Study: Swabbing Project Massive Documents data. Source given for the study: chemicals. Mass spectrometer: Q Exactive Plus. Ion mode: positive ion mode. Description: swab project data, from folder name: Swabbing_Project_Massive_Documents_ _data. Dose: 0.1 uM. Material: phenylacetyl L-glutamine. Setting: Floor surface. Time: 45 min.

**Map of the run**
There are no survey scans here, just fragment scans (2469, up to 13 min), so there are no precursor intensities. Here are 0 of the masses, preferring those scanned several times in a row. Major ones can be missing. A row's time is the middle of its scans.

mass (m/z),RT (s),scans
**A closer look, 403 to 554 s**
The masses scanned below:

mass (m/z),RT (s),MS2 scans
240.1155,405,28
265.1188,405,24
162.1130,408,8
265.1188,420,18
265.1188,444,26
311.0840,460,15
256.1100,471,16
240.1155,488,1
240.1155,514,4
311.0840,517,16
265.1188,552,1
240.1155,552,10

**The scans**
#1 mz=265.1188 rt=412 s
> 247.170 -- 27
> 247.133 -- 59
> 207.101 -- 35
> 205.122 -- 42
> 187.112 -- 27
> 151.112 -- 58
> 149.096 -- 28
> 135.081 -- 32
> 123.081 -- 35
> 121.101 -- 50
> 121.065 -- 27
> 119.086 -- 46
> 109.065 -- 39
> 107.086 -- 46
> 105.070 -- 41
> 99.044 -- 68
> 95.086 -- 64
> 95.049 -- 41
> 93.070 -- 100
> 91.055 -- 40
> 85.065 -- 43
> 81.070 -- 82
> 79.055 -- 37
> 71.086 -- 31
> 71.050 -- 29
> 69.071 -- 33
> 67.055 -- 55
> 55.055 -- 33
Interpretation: Ion formula C13H17N2O4+; adduct and structure open. This scan alone may not settle the call. (p = 0.93).
Peak formulas, by exact mass: 207.101: C12H15O3+ loss of CH2N2O; 151.112: C10H15O+ loss of C3H2N2O3; 149.096: C10H13O+ loss of C3H4N2O3; 135.081: C9H11O+ loss of C4H6N2O3; 123.081: C8H11O+ loss of C5H6N2O3; 121.101: C9H13+ loss of C4H4N2O4; 121.065: C8H9O+ loss of C5H8N2O3; 119.086: C9H11+ loss of C4H6N2O4; 109.065: C7H9O+ loss of C6H8N2O3; 107.086: C8H11+ loss of C5H6N2O4; 105.070: C8H9+ loss of C5H8N2O4; 99.044: C5H7O2+ loss of C8H10N2O2; 95.086: C7H11+ loss of C6H6N2O4; 95.049: C6H7O+ loss of C7H10N2O3; 93.070: C7H9+ loss of C6H8N2O4; 91.055: C7H7+ loss of C6H10N2O4; 85.065: C5H9O+ loss of C8H8N2O3; 81.070: C6H9+ loss of C7H8N2O4; 79.055: C6H7+ loss of C7H10N2O4; 71.086: C5H11+ loss of C8H6N2O4; 71.050: C4H7O+ loss of C9H10N2O3; 69.071: C5H9+ loss of C8H8N2O4; 67.055: C5H7+ loss of C8H10N2O4; 55.055: C4H7+

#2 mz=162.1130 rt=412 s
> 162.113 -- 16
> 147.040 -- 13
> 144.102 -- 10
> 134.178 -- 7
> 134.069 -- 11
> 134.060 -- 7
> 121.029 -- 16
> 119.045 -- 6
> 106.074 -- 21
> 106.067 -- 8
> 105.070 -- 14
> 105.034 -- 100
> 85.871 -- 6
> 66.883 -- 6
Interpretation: Ion formula probably C7H16NO3+. Some main peaks are unassigned, so the spectrum may be mixed.

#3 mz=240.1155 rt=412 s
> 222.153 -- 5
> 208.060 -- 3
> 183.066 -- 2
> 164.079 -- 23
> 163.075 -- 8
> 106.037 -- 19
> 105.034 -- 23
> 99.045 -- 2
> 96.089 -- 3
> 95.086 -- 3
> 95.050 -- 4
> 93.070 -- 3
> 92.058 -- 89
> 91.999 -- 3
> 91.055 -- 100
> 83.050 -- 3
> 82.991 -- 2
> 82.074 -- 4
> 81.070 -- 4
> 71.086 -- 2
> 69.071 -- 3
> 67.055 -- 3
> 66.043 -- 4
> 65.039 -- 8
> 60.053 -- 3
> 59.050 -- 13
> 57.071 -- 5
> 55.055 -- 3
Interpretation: Ion formula probably C13H19ClNO+. This scan alone may not settle the call. (p = 0.81).
Peak formulas, by exact mass: 105.034: C7H5O+ loss of C6H14ClN; 95.050: C6H7O+ loss of C7H12ClN; 91.055: C7H7+ loss of C6H12ClNO; 81.070: C6H9+ loss of C7H10ClNO; 65.039: C5H5+ loss of C8H14ClNO; 59.050: C3H7O+ loss of C10H12ClN; 57.071: C4H9+ loss of C9H10ClNO

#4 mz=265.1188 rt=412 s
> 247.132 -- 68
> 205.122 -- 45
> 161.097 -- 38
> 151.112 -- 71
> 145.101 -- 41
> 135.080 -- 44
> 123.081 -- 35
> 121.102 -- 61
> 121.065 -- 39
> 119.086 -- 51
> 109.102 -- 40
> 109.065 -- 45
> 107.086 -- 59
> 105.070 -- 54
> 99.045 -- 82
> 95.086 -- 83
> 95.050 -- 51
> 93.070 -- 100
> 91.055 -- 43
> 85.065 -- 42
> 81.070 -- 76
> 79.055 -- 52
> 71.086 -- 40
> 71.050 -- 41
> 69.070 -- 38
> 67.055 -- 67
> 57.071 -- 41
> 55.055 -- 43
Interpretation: Ion formula C13H17N2O4+; adduct and structure open. This scan alone may not settle the call. (p = 0.93).
Peak formulas, by exact mass: 161.097: C11H13O+ loss of C2H4N2O3; 151.112: C10H15O+ loss of C3H2N2O3; 145.101: C11H13+ loss of C2H4N2O4; 135.080: C9H11O+ loss of C4H6N2O3; 123.081: C8H11O+ loss of C5H6N2O3; 121.102: C9H13+ loss of C4H4N2O4; 121.065: C8H9O+ loss of C5H8N2O3; 119.086: C9H11+ loss of C4H6N2O4; 109.102: C8H13+ loss of C5H4N2O4; 109.065: C7H9O+ loss of C6H8N2O3; 107.086: C8H11+ loss of C5H6N2O4; 105.070: C8H9+ loss of C5H8N2O4; 99.045: C5H7O2+ loss of C8H10N2O2; 95.086: C7H11+ loss of C6H6N2O4; 95.050: C6H7O+ loss of C7H10N2O3; 93.070: C7H9+ loss of C6H8N2O4; 91.055: C7H7+ loss of C6H10N2O4; 85.065: C5H9O+ loss of C8H8N2O3; 81.070: C6H9+ loss of C7H8N2O4; 79.055: C6H7+ loss of C7H10N2O4; 71.086: C5H11+ loss of C8H6N2O4; 71.050: C4H7O+ loss of C9H10N2O3; 69.070: C5H9+ loss of C8H8N2O4; 67.055: C5H7+ loss of C8H10N2O4; 57.071: C4H9+; 55.055: C4H7+

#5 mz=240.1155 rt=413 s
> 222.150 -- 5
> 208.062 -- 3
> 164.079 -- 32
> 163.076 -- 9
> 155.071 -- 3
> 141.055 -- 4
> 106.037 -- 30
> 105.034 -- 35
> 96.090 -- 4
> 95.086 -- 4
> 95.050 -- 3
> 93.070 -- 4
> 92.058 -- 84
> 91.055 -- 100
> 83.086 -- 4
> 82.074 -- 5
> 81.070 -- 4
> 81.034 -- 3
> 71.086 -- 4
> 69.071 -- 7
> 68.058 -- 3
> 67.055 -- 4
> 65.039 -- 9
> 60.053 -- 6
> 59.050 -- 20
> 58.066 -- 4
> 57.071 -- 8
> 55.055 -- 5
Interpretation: Ion formula probably C13H19ClNO+. This scan alone may not settle the call. (p = 0.82).
Peak formulas, by exact mass: 105.034: C7H5O+ loss of C6H14ClN; 93.070: C7H9+ loss of C6H10ClNO; 91.055: C7H7+ loss of C6H12ClNO; 81.070: C6H9+ loss of C7H10ClNO; 71.086: C5H11+ loss of C8H8ClNO; 69.071: C5H9+ loss of C8H10ClNO; 65.039: C5H5+ loss of C8H14ClNO; 59.050: C3H7O+ loss of C10H12ClN; 58.066: C3H8N+ loss of C10H11ClO; 57.071: C4H9+ loss of C9H10ClNO; 55.055: C4H7+ loss of C9H12ClNO

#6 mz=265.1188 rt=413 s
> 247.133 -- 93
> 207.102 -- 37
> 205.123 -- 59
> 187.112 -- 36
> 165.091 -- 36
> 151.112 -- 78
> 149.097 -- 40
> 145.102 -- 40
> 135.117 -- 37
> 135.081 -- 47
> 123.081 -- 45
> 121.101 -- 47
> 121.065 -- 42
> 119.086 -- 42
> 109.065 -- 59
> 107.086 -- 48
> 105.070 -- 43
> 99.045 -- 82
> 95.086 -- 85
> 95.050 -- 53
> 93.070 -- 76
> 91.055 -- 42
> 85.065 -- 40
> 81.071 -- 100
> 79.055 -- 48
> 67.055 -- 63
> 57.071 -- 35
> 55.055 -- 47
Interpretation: Ion formula C13H17N2O4+; adduct and structure open. This scan alone may not settle the call. (p = 0.93).
Peak formulas, by exact mass: 207.102: C12H15O3+ loss of CH2N2O; 165.091: C10H13O2+ loss of C3H4N2O2; 151.112: C10H15O+ loss of C3H2N2O3; 149.097: C10H13O+ loss of C3H4N2O3; 145.102: C11H13+ loss of C2H4N2O4; 135.117: C10H15+ loss of C3H2N2O4; 135.081: C9H11O+ loss of C4H6N2O3; 123.081: C8H11O+ loss of C5H6N2O3; 121.101: C9H13+ loss of C4H4N2O4; 121.065: C8H9O+ loss of C5H8N2O3; 119.086: C9H11+ loss of C4H6N2O4; 109.065: C7H9O+ loss of C6H8N2O3; 107.086: C8H11+ loss of C5H6N2O4; 105.070: C8H9+ loss of C5H8N2O4; 99.045: C5H7O2+ loss of C8H10N2O2; 95.086: C7H11+ loss of C6H6N2O4; 95.050: C6H7O+ loss of C7H10N2O3; 93.070: C7H9+ loss of C6H8N2O4; 91.055: C7H7+ loss of C6H10N2O4; 85.065: C5H9O+ loss of C8H8N2O3; 81.071: C6H9+ loss of C7H8N2O4; 79.055: C6H7+ loss of C7H10N2O4; 67.055: C5H7+ loss of C8H10N2O4; 57.071: C4H9+; 55.055: C4H7+

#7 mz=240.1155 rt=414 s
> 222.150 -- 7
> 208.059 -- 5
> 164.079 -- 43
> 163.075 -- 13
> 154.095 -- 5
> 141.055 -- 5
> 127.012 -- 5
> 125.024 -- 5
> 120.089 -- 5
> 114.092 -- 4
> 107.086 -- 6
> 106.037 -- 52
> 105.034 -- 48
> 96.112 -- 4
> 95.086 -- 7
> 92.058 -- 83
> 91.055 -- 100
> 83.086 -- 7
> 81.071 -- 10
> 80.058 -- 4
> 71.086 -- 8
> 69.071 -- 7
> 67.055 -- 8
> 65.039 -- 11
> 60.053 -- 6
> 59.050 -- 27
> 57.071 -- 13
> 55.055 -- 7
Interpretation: Ion C13H19ClNO+, likely [M+H]+ of C13H18ClNO; structure open. This scan alone may not settle the call. (p = 0.78).
Peak formulas, by exact mass: 114.092: C6H12NO+ loss of C7H7Cl; 107.086: C8H11+ loss of C5H8ClNO; 105.034: C7H5O+ loss of C6H14ClN; 95.086: C7H11+ loss of C6H8ClNO; 91.055: C7H7+ loss of C6H12ClNO; 83.086: C6H11+ loss of C7H8ClNO; 81.071: C6H9+ loss of C7H10ClNO; 71.086: C5H11+ loss of C8H8ClNO; 69.071: C5H9+ loss of C8H10ClNO; 67.055: C5H7+ loss of C8H12ClNO; 65.039: C5H5+ loss of C8H14ClNO; 59.050: C3H7O+ loss of C10H12ClN; 57.071: C4H9+ loss of C9H10ClNO; 55.055: C4H7+ loss of C9H12ClNO

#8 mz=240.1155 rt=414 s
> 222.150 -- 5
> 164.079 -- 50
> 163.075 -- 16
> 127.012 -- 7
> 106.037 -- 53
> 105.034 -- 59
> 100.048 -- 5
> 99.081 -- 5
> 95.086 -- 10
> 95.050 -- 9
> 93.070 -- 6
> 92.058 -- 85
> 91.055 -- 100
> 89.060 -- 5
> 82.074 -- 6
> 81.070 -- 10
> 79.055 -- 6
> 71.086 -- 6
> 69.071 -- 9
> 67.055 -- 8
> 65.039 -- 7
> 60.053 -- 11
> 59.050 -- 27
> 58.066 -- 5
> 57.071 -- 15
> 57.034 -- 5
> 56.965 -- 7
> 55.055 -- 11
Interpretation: Ion C13H19ClNO+, likely [M+H]+ of C13H18ClNO; structure open. This scan alone may not settle the call. (p = 0.78).
Peak formulas, by exact mass: 105.034: C7H5O+ loss of C6H14ClN; 99.081: C6H11O+ loss of C7H8ClN; 95.086: C7H11+ loss of C6H8ClNO; 95.050: C6H7O+ loss of C7H12ClN; 93.070: C7H9+ loss of C6H10ClNO; 91.055: C7H7+ loss of C6H12ClNO; 81.070: C6H9+ loss of C7H10ClNO; 79.055: C6H7+ loss of C7H12ClNO; 71.086: C5H11+ loss of C8H8ClNO; 69.071: C5H9+ loss of C8H10ClNO; 67.055: C5H7+ loss of C8H12ClNO; 65.039: C5H5+ loss of C8H14ClNO; 59.050: C3H7O+ loss of C10H12ClN; 58.066: C3H8N+ loss of C10H11ClO; 57.071: C4H9+ loss of C9H10ClNO; 57.034: C3H5O+ loss of C10H14ClN; 55.055: C4H7+ loss of C9H12ClNO

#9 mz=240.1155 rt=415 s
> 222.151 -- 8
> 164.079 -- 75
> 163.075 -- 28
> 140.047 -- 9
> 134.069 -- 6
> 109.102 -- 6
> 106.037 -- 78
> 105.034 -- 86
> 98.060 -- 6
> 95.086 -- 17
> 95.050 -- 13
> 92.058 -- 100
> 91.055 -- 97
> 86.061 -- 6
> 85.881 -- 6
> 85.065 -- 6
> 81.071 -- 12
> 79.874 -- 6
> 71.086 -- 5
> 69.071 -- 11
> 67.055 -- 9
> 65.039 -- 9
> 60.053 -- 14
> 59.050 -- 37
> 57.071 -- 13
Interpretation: Ion C13H19ClNO+, likely [M+H]+ of C13H18ClNO; structure open. This scan alone may not settle the call. (p = 0.76).
Peak formulas, by exact mass: 109.102: C8H13+ loss of C5H6ClNO; 105.034: C7H5O+ loss of C6H14ClN; 98.060: C5H8NO+ loss of C8H11Cl; 95.086: C7H11+ loss of C6H8ClNO; 95.050: C6H7O+ loss of C7H12ClN; 91.055: C7H7+ loss of C6H12ClNO; 86.061: C4H8NO+ loss of C9H11Cl; 85.065: C5H9O+ loss of C8H10ClN; 81.071: C6H9+ loss of C7H10ClNO; 71.086: C5H11+ loss of C8H8ClNO; 69.071: C5H9+ loss of C8H10ClNO; 67.055: C5H7+ loss of C8H12ClNO; 65.039: C5H5+ loss of C8H14ClNO; 59.050: C3H7O+ loss of C10H12ClN; 57.071: C4H9+ loss of C9H10ClNO

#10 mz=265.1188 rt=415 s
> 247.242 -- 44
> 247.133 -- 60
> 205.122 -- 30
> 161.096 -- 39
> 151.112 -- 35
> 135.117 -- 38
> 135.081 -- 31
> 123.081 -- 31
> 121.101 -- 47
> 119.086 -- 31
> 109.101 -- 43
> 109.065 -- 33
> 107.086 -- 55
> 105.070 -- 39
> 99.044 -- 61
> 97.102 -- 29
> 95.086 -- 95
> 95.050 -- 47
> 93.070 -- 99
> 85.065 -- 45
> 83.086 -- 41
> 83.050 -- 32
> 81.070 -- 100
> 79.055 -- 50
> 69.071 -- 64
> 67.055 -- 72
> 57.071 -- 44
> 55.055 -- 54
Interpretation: Ion formula C13H17N2O4+; adduct and structure open. This scan alone may not settle the call. (p = 0.93).
Peak formulas, by exact mass: 161.096: C11H13O+ loss of C2H4N2O3; 151.112: C10H15O+ loss of C3H2N2O3; 135.117: C10H15+ loss of C3H2N2O4; 135.081: C9H11O+ loss of C4H6N2O3; 123.081: C8H11O+ loss of C5H6N2O3; 121.101: C9H13+ loss of C4H4N2O4; 119.086: C9H11+ loss of C4H6N2O4; 109.101: C8H13+ loss of C5H4N2O4; 109.065: C7H9O+ loss of C6H8N2O3; 107.086: C8H11+ loss of C5H6N2O4; 105.070: C8H9+ loss of C5H8N2O4; 99.044: C5H7O2+ loss of C8H10N2O2; 97.102: C7H13+ loss of C6H4N2O4; 95.086: C7H11+ loss of C6H6N2O4; 95.050: C6H7O+ loss of C7H10N2O3; 93.070: C7H9+ loss of C6H8N2O4; 85.065: C5H9O+ loss of C8H8N2O3; 83.086: C6H11+ loss of C7H6N2O4; 83.050: C5H7O+ loss of C8H10N2O3; 81.070: C6H9+ loss of C7H8N2O4; 79.055: C6H7+ loss of C7H10N2O4; 69.071: C5H9+ loss of C8H8N2O4; 67.055: C5H7+ loss of C8H10N2O4; 57.071: C4H9+; 55.055: C4H7+

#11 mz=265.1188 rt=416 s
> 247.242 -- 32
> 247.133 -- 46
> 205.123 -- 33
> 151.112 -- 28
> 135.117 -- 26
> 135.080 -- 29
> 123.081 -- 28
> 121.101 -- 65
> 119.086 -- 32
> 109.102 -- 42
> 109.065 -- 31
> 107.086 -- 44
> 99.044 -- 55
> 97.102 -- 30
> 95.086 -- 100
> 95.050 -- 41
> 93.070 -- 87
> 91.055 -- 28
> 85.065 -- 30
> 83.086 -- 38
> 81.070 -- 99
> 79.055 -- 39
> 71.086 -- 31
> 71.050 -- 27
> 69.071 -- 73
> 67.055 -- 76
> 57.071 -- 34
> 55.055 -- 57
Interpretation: Ion formula C13H17N2O4+; adduct and structure open. This scan alone may not settle the call. (p = 0.93).
Peak formulas, by exact mass: 151.112: C10H15O+ loss of C3H2N2O3; 135.117: C10H15+ loss of C3H2N2O4; 135.080: C9H11O+ loss of C4H6N2O3; 123.081: C8H11O+ loss of C5H6N2O3; 121.101: C9H13+ loss of C4H4N2O4; 119.086: C9H11+ loss of C4H6N2O4; 109.102: C8H13+ loss of C5H4N2O4; 109.065: C7H9O+ loss of C6H8N2O3; 107.086: C8H11+ loss of C5H6N2O4; 99.044: C5H7O2+ loss of C8H10N2O2; 97.102: C7H13+ loss of C6H4N2O4; 95.086: C7H11+ loss of C6H6N2O4; 95.050: C6H7O+ loss of C7H10N2O3; 93.070: C7H9+ loss of C6H8N2O4; 91.055: C7H7+ loss of C6H10N2O4; 85.065: C5H9O+ loss of C8H8N2O3; 83.086: C6H11+ loss of C7H6N2O4; 81.070: C6H9+ loss of C7H8N2O4; 79.055: C6H7+ loss of C7H10N2O4; 71.086: C5H11+ loss of C8H6N2O4; 71.050: C4H7O+ loss of C9H10N2O3; 69.071: C5H9+ loss of C8H8N2O4; 67.055: C5H7+ loss of C8H10N2O4; 57.071: C4H9+; 55.055: C4H7+

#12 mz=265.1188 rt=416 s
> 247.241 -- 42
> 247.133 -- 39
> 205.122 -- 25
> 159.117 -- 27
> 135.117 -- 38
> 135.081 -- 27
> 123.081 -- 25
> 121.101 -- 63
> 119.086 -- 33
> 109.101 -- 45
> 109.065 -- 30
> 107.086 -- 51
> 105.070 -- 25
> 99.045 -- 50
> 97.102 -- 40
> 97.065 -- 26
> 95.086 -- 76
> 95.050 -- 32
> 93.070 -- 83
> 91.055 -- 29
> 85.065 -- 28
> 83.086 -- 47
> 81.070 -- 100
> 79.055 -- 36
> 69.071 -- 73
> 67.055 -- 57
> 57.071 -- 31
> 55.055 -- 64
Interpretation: Ion formula C13H17N2O4+; adduct and structure open. This scan alone may not settle the call. (p = 0.93).
Peak formulas, by exact mass: 159.117: C12H15+ loss of CH2N2O4; 135.117: C10H15+ loss of C3H2N2O4; 135.081: C9H11O+ loss of C4H6N2O3; 123.081: C8H11O+ loss of C5H6N2O3; 121.101: C9H13+ loss of C4H4N2O4; 119.086: C9H11+ loss of C4H6N2O4; 109.101: C8H13+ loss of C5H4N2O4; 109.065: C7H9O+ loss of C6H8N2O3; 107.086: C8H11+ loss of C5H6N2O4; 105.070: C8H9+ loss of C5H8N2O4; 99.045: C5H7O2+ loss of C8H10N2O2; 97.102: C7H13+ loss of C6H4N2O4; 97.065: C6H9O+ loss of C7H8N2O3; 95.086: C7H11+ loss of C6H6N2O4; 95.050: C6H7O+ loss of C7H10N2O3; 93.070: C7H9+ loss of C6H8N2O4; 91.055: C7H7+ loss of C6H10N2O4; 85.065: C5H9O+ loss of C8H8N2O3; 83.086: C6H11+ loss of C7H6N2O4; 81.070: C6H9+ loss of C7H8N2O4; 79.055: C6H7+ loss of C7H10N2O4; 69.071: C5H9+ loss of C8H8N2O4; 67.055: C5H7+ loss of C8H10N2O4; 57.071: C4H9+; 55.055: C4H7+

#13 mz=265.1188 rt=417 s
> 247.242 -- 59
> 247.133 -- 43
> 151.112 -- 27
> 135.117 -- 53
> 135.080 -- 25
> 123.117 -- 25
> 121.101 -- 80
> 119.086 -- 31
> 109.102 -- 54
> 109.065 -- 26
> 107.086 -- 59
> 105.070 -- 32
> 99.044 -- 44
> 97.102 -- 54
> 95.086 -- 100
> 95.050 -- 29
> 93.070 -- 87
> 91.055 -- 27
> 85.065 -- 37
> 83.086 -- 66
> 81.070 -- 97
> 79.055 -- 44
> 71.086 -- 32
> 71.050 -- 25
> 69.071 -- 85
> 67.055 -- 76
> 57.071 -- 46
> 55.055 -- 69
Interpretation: Ion formula C13H17N2O4+; adduct and structure open. This scan alone may not settle the call. (p = 0.93).
Peak formulas, by exact mass: 151.112: C10H15O+ loss of C3H2N2O3; 135.117: C10H15+ loss of C3H2N2O4; 135.080: C9H11O+ loss of C4H6N2O3; 123.117: C9H15+ loss of C4H2N2O4; 121.101: C9H13+ loss of C4H4N2O4; 119.086: C9H11+ loss of C4H6N2O4; 109.102: C8H13+ loss of C5H4N2O4; 109.065: C7H9O+ loss of C6H8N2O3; 107.086: C8H11+ loss of C5H6N2O4; 105.070: C8H9+ loss of C5H8N2O4; 99.044: C5H7O2+ loss of C8H10N2O2; 97.102: C7H13+ loss of C6H4N2O4; 95.086: C7H11+ loss of C6H6N2O4; 95.050: C6H7O+ loss of C7H10N2O3; 93.070: C7H9+ loss of C6H8N2O4; 91.055: C7H7+ loss of C6H10N2O4; 85.065: C5H9O+ loss of C8H8N2O3; 83.086: C6H11+ loss of C7H6N2O4; 81.070: C6H9+ loss of C7H8N2O4; 79.055: C6H7+ loss of C7H10N2O4; 71.086: C5H11+ loss of C8H6N2O4; 71.050: C4H7O+ loss of C9H10N2O3; 69.071: C5H9+ loss of C8H8N2O4; 67.055: C5H7+ loss of C8H10N2O4; 57.071: C4H9+; 55.055: C4H7+

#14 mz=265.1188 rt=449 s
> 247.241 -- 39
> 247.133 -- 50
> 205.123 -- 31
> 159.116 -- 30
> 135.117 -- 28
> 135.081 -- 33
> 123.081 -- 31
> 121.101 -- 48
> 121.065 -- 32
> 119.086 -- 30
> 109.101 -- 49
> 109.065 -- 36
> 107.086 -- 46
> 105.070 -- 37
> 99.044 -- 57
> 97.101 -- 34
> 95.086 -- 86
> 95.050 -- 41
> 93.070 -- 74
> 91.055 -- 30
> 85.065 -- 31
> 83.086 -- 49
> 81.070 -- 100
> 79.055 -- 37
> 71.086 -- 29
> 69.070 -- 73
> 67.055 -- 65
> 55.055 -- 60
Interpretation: Ion C13H17N2O4+, likely [M+H]+ of C13H16N2O4; structure open. This scan alone may not settle the call. (p = 0.73).
Possible structures for C13H16N2O4 [M+H]+ (probability): Phenylacetylglutamine, NC(=O)CCC(NC(=O)Cc1ccccc1)C(=O)O 0.23; not listed 0.77
Peak formulas, by exact mass: 159.116: C12H15+ loss of CH2N2O4; 135.117: C10H15+ loss of C3H2N2O4; 135.081: C9H11O+ loss of C4H6N2O3; 123.081: C8H11O+ loss of C5H6N2O3; 121.101: C9H13+ loss of C4H4N2O4; 121.065: C8H9O+ loss of C5H8N2O3; 119.086: C9H11+ loss of C4H6N2O4; 109.101: C8H13+ loss of C5H4N2O4; 109.065: C7H9O+ loss of C6H8N2O3; 107.086: C8H11+ loss of C5H6N2O4; 105.070: C8H9+ loss of C5H8N2O4; 99.044: C5H7O2+ loss of C8H10N2O2; 97.101: C7H13+ loss of C6H4N2O4; 95.086: C7H11+ loss of C6H6N2O4; 95.050: C6H7O+ loss of C7H10N2O3; 93.070: C7H9+ loss of C6H8N2O4; 91.055: C7H7+ loss of C6H10N2O4; 85.065: C5H9O+ loss of C8H8N2O3; 83.086: C6H11+ loss of C7H6N2O4; 81.070: C6H9+ loss of C7H8N2O4; 79.055: C6H7+ loss of C7H10N2O4; 71.086: C5H11+ loss of C8H6N2O4; 69.070: C5H9+ loss of C8H8N2O4; 67.055: C5H7+ loss of C8H10N2O4; 55.055: C4H7+

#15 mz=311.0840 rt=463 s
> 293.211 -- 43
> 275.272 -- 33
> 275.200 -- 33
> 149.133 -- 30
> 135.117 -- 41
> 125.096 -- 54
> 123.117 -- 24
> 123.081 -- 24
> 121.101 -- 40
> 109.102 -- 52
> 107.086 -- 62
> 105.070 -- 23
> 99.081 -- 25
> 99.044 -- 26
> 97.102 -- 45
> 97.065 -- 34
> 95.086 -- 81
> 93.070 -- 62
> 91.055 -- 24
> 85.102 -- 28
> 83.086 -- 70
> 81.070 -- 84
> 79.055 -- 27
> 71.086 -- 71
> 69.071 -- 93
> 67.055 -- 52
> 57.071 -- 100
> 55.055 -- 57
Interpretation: Low-mass fragments fit 109.102 C8H13+, 107.086 C8H11+, 105.070 C8H9+, 97.102 C7H13+, 95.086 C7H11+, 93.070 C7H9+, 91.055 C7H7+, 85.102 C6H13+, 83.086 C6H11+, 81.070 C6H9+, 79.055 C6H7+, 71.086 C5H11+, 69.071 C5H9+, 67.055 C5H7+, 57.071 C4H9+, 55.055 C4H7+. Ranked ion formulas (unconfirmed): C18H16O3P+, score 0.44; C19H16ClO2+, score 0.43.

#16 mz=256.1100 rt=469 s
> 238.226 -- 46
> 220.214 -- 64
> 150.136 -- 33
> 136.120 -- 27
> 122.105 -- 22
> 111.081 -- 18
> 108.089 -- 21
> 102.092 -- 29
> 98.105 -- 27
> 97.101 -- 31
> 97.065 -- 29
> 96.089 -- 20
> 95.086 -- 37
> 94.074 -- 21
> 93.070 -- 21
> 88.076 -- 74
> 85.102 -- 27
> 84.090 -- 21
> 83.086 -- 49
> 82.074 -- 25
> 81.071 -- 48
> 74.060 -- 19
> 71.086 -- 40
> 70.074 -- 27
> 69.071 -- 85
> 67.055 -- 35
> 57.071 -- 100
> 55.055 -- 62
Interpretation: Ion C13H19ClNO2+, likely [M+H]+ of C13H18ClNO2; structure open. This scan alone may not settle the call. (p = 0.76).
Peak formulas, by exact mass: 111.081: C7H11O+ loss of C6H8ClNO; 102.092: C5H12NO+ loss of C8H7ClO; 97.101: C7H13+ loss of C6H6ClNO2; 97.065: C6H9O+ loss of C7H10ClNO; 95.086: C7H11+ loss of C6H8ClNO2; 93.070: C7H9+ loss of C6H10ClNO2; 88.076: C4H10NO+ loss of C9H9ClO; 85.102: C6H13+ loss of C7H6ClNO2; 83.086: C6H11+ loss of C7H8ClNO2; 81.071: C6H9+ loss of C7H10ClNO2; 74.060: C3H8NO+ loss of C10H11ClO; 71.086: C5H11+ loss of C8H8ClNO2; 69.071: C5H9+ loss of C8H10ClNO2; 67.055: C5H7+ loss of C8H12ClNO2; 57.071: C4H9+ loss of C9H10ClNO2; 55.055: C4H7+

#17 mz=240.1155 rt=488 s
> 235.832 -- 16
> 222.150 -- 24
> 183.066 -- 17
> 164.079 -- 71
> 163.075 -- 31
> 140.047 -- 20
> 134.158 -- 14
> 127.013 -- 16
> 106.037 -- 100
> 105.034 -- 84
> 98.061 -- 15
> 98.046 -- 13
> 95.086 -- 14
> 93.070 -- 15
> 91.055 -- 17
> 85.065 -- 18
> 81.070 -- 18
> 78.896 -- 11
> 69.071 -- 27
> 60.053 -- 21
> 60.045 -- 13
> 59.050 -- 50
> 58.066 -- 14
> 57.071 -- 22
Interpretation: Ion formula probably C13H19ClNO+. This scan alone may not settle the call. (p = 0.71).
Peak formulas, by exact mass: 105.034: C7H5O+ loss of C6H14ClN; 98.061: C5H8NO+ loss of C8H11Cl; 95.086: C7H11+ loss of C6H8ClNO; 93.070: C7H9+ loss of C6H10ClNO; 91.055: C7H7+ loss of C6H12ClNO; 85.065: C5H9O+ loss of C8H10ClN; 81.070: C6H9+ loss of C7H10ClNO; 69.071: C5H9+ loss of C8H10ClNO; 60.045: C2H6NO+ loss of C11H13Cl; 59.050: C3H7O+ loss of C10H12ClN; 58.066: C3H8N+ loss of C10H11ClO; 57.071: C4H9+ loss of C9H10ClNO

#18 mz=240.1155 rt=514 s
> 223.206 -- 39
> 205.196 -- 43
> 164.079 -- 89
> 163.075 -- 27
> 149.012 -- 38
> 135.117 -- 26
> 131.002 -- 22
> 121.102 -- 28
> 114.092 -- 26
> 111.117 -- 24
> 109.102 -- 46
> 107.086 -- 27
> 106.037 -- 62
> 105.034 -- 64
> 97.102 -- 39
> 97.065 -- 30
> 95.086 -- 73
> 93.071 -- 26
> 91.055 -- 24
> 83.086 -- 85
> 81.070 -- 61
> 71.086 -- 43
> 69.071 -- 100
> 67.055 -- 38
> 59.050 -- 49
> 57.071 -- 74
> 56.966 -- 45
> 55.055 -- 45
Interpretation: Ion formula probably C13H19ClNO+. This scan alone may not settle the call. (p = 0.74).
Peak formulas, by exact mass: 135.117: C10H15+ loss of C3H4ClNO; 121.102: C9H13+ loss of C4H6ClNO; 114.092: C6H12NO+ loss of C7H7Cl; 111.117: C8H15+ loss of C5H4ClNO; 109.102: C8H13+ loss of C5H6ClNO; 107.086: C8H11+ loss of C5H8ClNO; 105.034: C7H5O+ loss of C6H14ClN; 97.102: C7H13+ loss of C6H6ClNO; 97.065: C6H9O+ loss of C7H10ClN; 95.086: C7H11+ loss of C6H8ClNO; 93.071: C7H9+ loss of C6H10ClNO; 91.055: C7H7+ loss of C6H12ClNO; 83.086: C6H11+ loss of C7H8ClNO; 81.070: C6H9+ loss of C7H10ClNO; 71.086: C5H11+ loss of C8H8ClNO; 69.071: C5H9+ loss of C8H10ClNO; 67.055: C5H7+ loss of C8H12ClNO; 59.050: C3H7O+ loss of C10H12ClN; 57.071: C4H9+ loss of C9H10ClNO; 55.055: C4H7+ loss of C9H12ClNO

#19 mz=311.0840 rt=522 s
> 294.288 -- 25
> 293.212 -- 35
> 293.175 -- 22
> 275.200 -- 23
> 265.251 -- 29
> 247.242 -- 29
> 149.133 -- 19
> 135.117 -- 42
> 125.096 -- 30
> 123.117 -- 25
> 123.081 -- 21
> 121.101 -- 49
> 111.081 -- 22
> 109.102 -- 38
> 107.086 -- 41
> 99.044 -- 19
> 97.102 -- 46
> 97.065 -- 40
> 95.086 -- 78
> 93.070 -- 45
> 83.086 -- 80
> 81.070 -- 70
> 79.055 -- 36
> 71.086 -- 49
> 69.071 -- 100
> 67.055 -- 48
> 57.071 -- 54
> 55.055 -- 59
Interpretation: Ion formula probably C12H15N4O4S+. This scan alone may not settle the call. (p = 0.58).
Peak formulas, by exact mass: 135.117: C10H15+ loss of C2N4O4S; 125.096: C8H13O+ loss of C4H2N4O3S; 123.117: C9H15+ loss of C3N4O4S; 123.081: C8H11O+ loss of C4H4N4O3S; 121.101: C9H13+ loss of C3H2N4O4S; 111.081: C7H11O+; 109.102: C8H13+; 107.086: C8H11+; 99.044: C5H7O2+; 97.065: C6H9O+; 95.086: C7H11+; 93.070: C7H9+; 83.086: C6H11+; 81.070: C6H9+; 79.055: C6H7+; 71.086: C5H11+; 69.071: C5H9+; 67.055: C5H7+; 57.071: C4H9+; 55.055: C4H7+

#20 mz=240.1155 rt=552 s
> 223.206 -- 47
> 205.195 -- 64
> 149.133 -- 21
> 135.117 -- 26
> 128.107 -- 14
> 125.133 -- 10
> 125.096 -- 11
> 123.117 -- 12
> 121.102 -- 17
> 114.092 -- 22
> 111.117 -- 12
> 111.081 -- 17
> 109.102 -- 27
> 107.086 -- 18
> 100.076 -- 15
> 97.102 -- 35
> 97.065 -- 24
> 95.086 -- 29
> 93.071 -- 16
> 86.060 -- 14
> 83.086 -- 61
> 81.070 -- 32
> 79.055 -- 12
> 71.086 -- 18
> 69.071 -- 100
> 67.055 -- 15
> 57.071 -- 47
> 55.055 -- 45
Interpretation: Ion formula probably C13H19ClNO+. (p = 0.53).
Peak formulas, by exact mass: 149.133: C11H17+ loss of C2H2ClNO; 135.117: C10H15+ loss of C3H4ClNO; 128.107: C7H14NO+ loss of C6H5Cl; 125.133: C9H17+ loss of C4H2ClNO; 125.096: C8H13O+ loss of C5H6ClN; 123.117: C9H15+ loss of C4H4ClNO; 121.102: C9H13+ loss of C4H6ClNO; 114.092: C6H12NO+ loss of C7H7Cl; 111.117: C8H15+ loss of C5H4ClNO; 111.081: C7H11O+ loss of C6H8ClN; 109.102: C8H13+ loss of C5H6ClNO; 107.086: C8H11+ loss of C5H8ClNO; 100.076: C5H10NO+ loss of C8H9Cl; 97.102: C7H13+ loss of C6H6ClNO; 97.065: C6H9O+ loss of C7H10ClN; 95.086: C7H11+ loss of C6H8ClNO; 93.071: C7H9+ loss of C6H10ClNO; 86.060: C4H8NO+ loss of C9H11Cl; 83.086: C6H11+ loss of C7H8ClNO; 81.070: C6H9+ loss of C7H10ClNO; 79.055: C6H7+ loss of C7H12ClNO; 71.086: C5H11+ loss of C8H8ClNO; 69.071: C5H9+ loss of C8H10ClNO; 67.055: C5H7+ loss of C8H12ClNO; 57.071: C4H9+ loss of C9H10ClNO; 55.055: C4H7+ loss of C9H12ClNO

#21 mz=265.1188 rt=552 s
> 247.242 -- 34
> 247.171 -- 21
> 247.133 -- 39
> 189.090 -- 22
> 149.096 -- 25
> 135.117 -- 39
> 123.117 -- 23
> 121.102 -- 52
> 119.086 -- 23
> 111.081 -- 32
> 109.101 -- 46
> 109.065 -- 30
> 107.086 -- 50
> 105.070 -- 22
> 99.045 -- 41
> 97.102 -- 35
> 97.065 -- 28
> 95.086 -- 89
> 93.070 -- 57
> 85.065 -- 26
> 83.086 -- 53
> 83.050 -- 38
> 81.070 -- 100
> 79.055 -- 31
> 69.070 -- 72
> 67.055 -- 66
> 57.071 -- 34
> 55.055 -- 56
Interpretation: Ion formula C13H17N2O4+; adduct and structure open. This scan alone may not settle the call. (p = 0.93).
Peak formulas, by exact mass: 189.090: C12H13O2+ loss of CH4N2O2; 149.096: C10H13O+ loss of C3H4N2O3; 135.117: C10H15+ loss of C3H2N2O4; 123.117: C9H15+ loss of C4H2N2O4; 121.102: C9H13+ loss of C4H4N2O4; 119.086: C9H11+ loss of C4H6N2O4; 111.081: C7H11O+ loss of C6H6N2O3; 109.101: C8H13+ loss of C5H4N2O4; 109.065: C7H9O+ loss of C6H8N2O3; 107.086: C8H11+ loss of C5H6N2O4; 105.070: C8H9+ loss of C5H8N2O4; 99.045: C5H7O2+ loss of C8H10N2O2; 97.102: C7H13+ loss of C6H4N2O4; 97.065: C6H9O+ loss of C7H8N2O3; 95.086: C7H11+ loss of C6H6N2O4; 93.070: C7H9+ loss of C6H8N2O4; 85.065: C5H9O+ loss of C8H8N2O3; 83.086: C6H11+ loss of C7H6N2O4; 83.050: C5H7O+ loss of C8H10N2O3; 81.070: C6H9+ loss of C7H8N2O4; 79.055: C6H7+ loss of C7H10N2O4; 69.070: C5H9+ loss of C8H8N2O4; 67.055: C5H7+ loss of C8H10N2O4; 57.071: C4H9+; 55.055: C4H7+

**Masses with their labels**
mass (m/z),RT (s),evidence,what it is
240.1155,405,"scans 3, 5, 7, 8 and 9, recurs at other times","probably C13H18ClNO [M+H]+ (perhaps background, or a peak's tail)"
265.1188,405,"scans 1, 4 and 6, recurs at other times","probably C13H17N2O4+ (perhaps background, or a peak's tail)"
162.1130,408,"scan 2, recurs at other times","tentatively C7H16NO3+ (the spectrum may be mixed) (perhaps background, or a peak's tail)"
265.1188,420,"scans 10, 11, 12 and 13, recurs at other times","probably C13H17N2O4+ (perhaps background, or a peak's tail)"
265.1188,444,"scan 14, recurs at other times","probably C13H16N2O4 [M+H]+ (perhaps background, or a peak's tail)"
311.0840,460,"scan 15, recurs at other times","unlabelled (perhaps background, or a peak's tail)"
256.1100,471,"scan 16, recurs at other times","probably C13H18ClNO2 [M+H]+ (perhaps background, or a peak's tail)"
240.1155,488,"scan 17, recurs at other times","tentatively C13H19ClNO+ (perhaps background, or a peak's tail)"
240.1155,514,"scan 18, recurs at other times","tentatively C13H19ClNO+ (perhaps background, or a peak's tail)"
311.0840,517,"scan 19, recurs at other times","tentatively C12H15N4O4S+ (perhaps background, or a peak's tail)"
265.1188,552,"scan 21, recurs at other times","probably C13H17N2O4+ (perhaps background, or a peak's tail)"
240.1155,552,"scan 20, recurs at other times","tentatively C13H19ClNO+ (perhaps background, or a peak's tail)"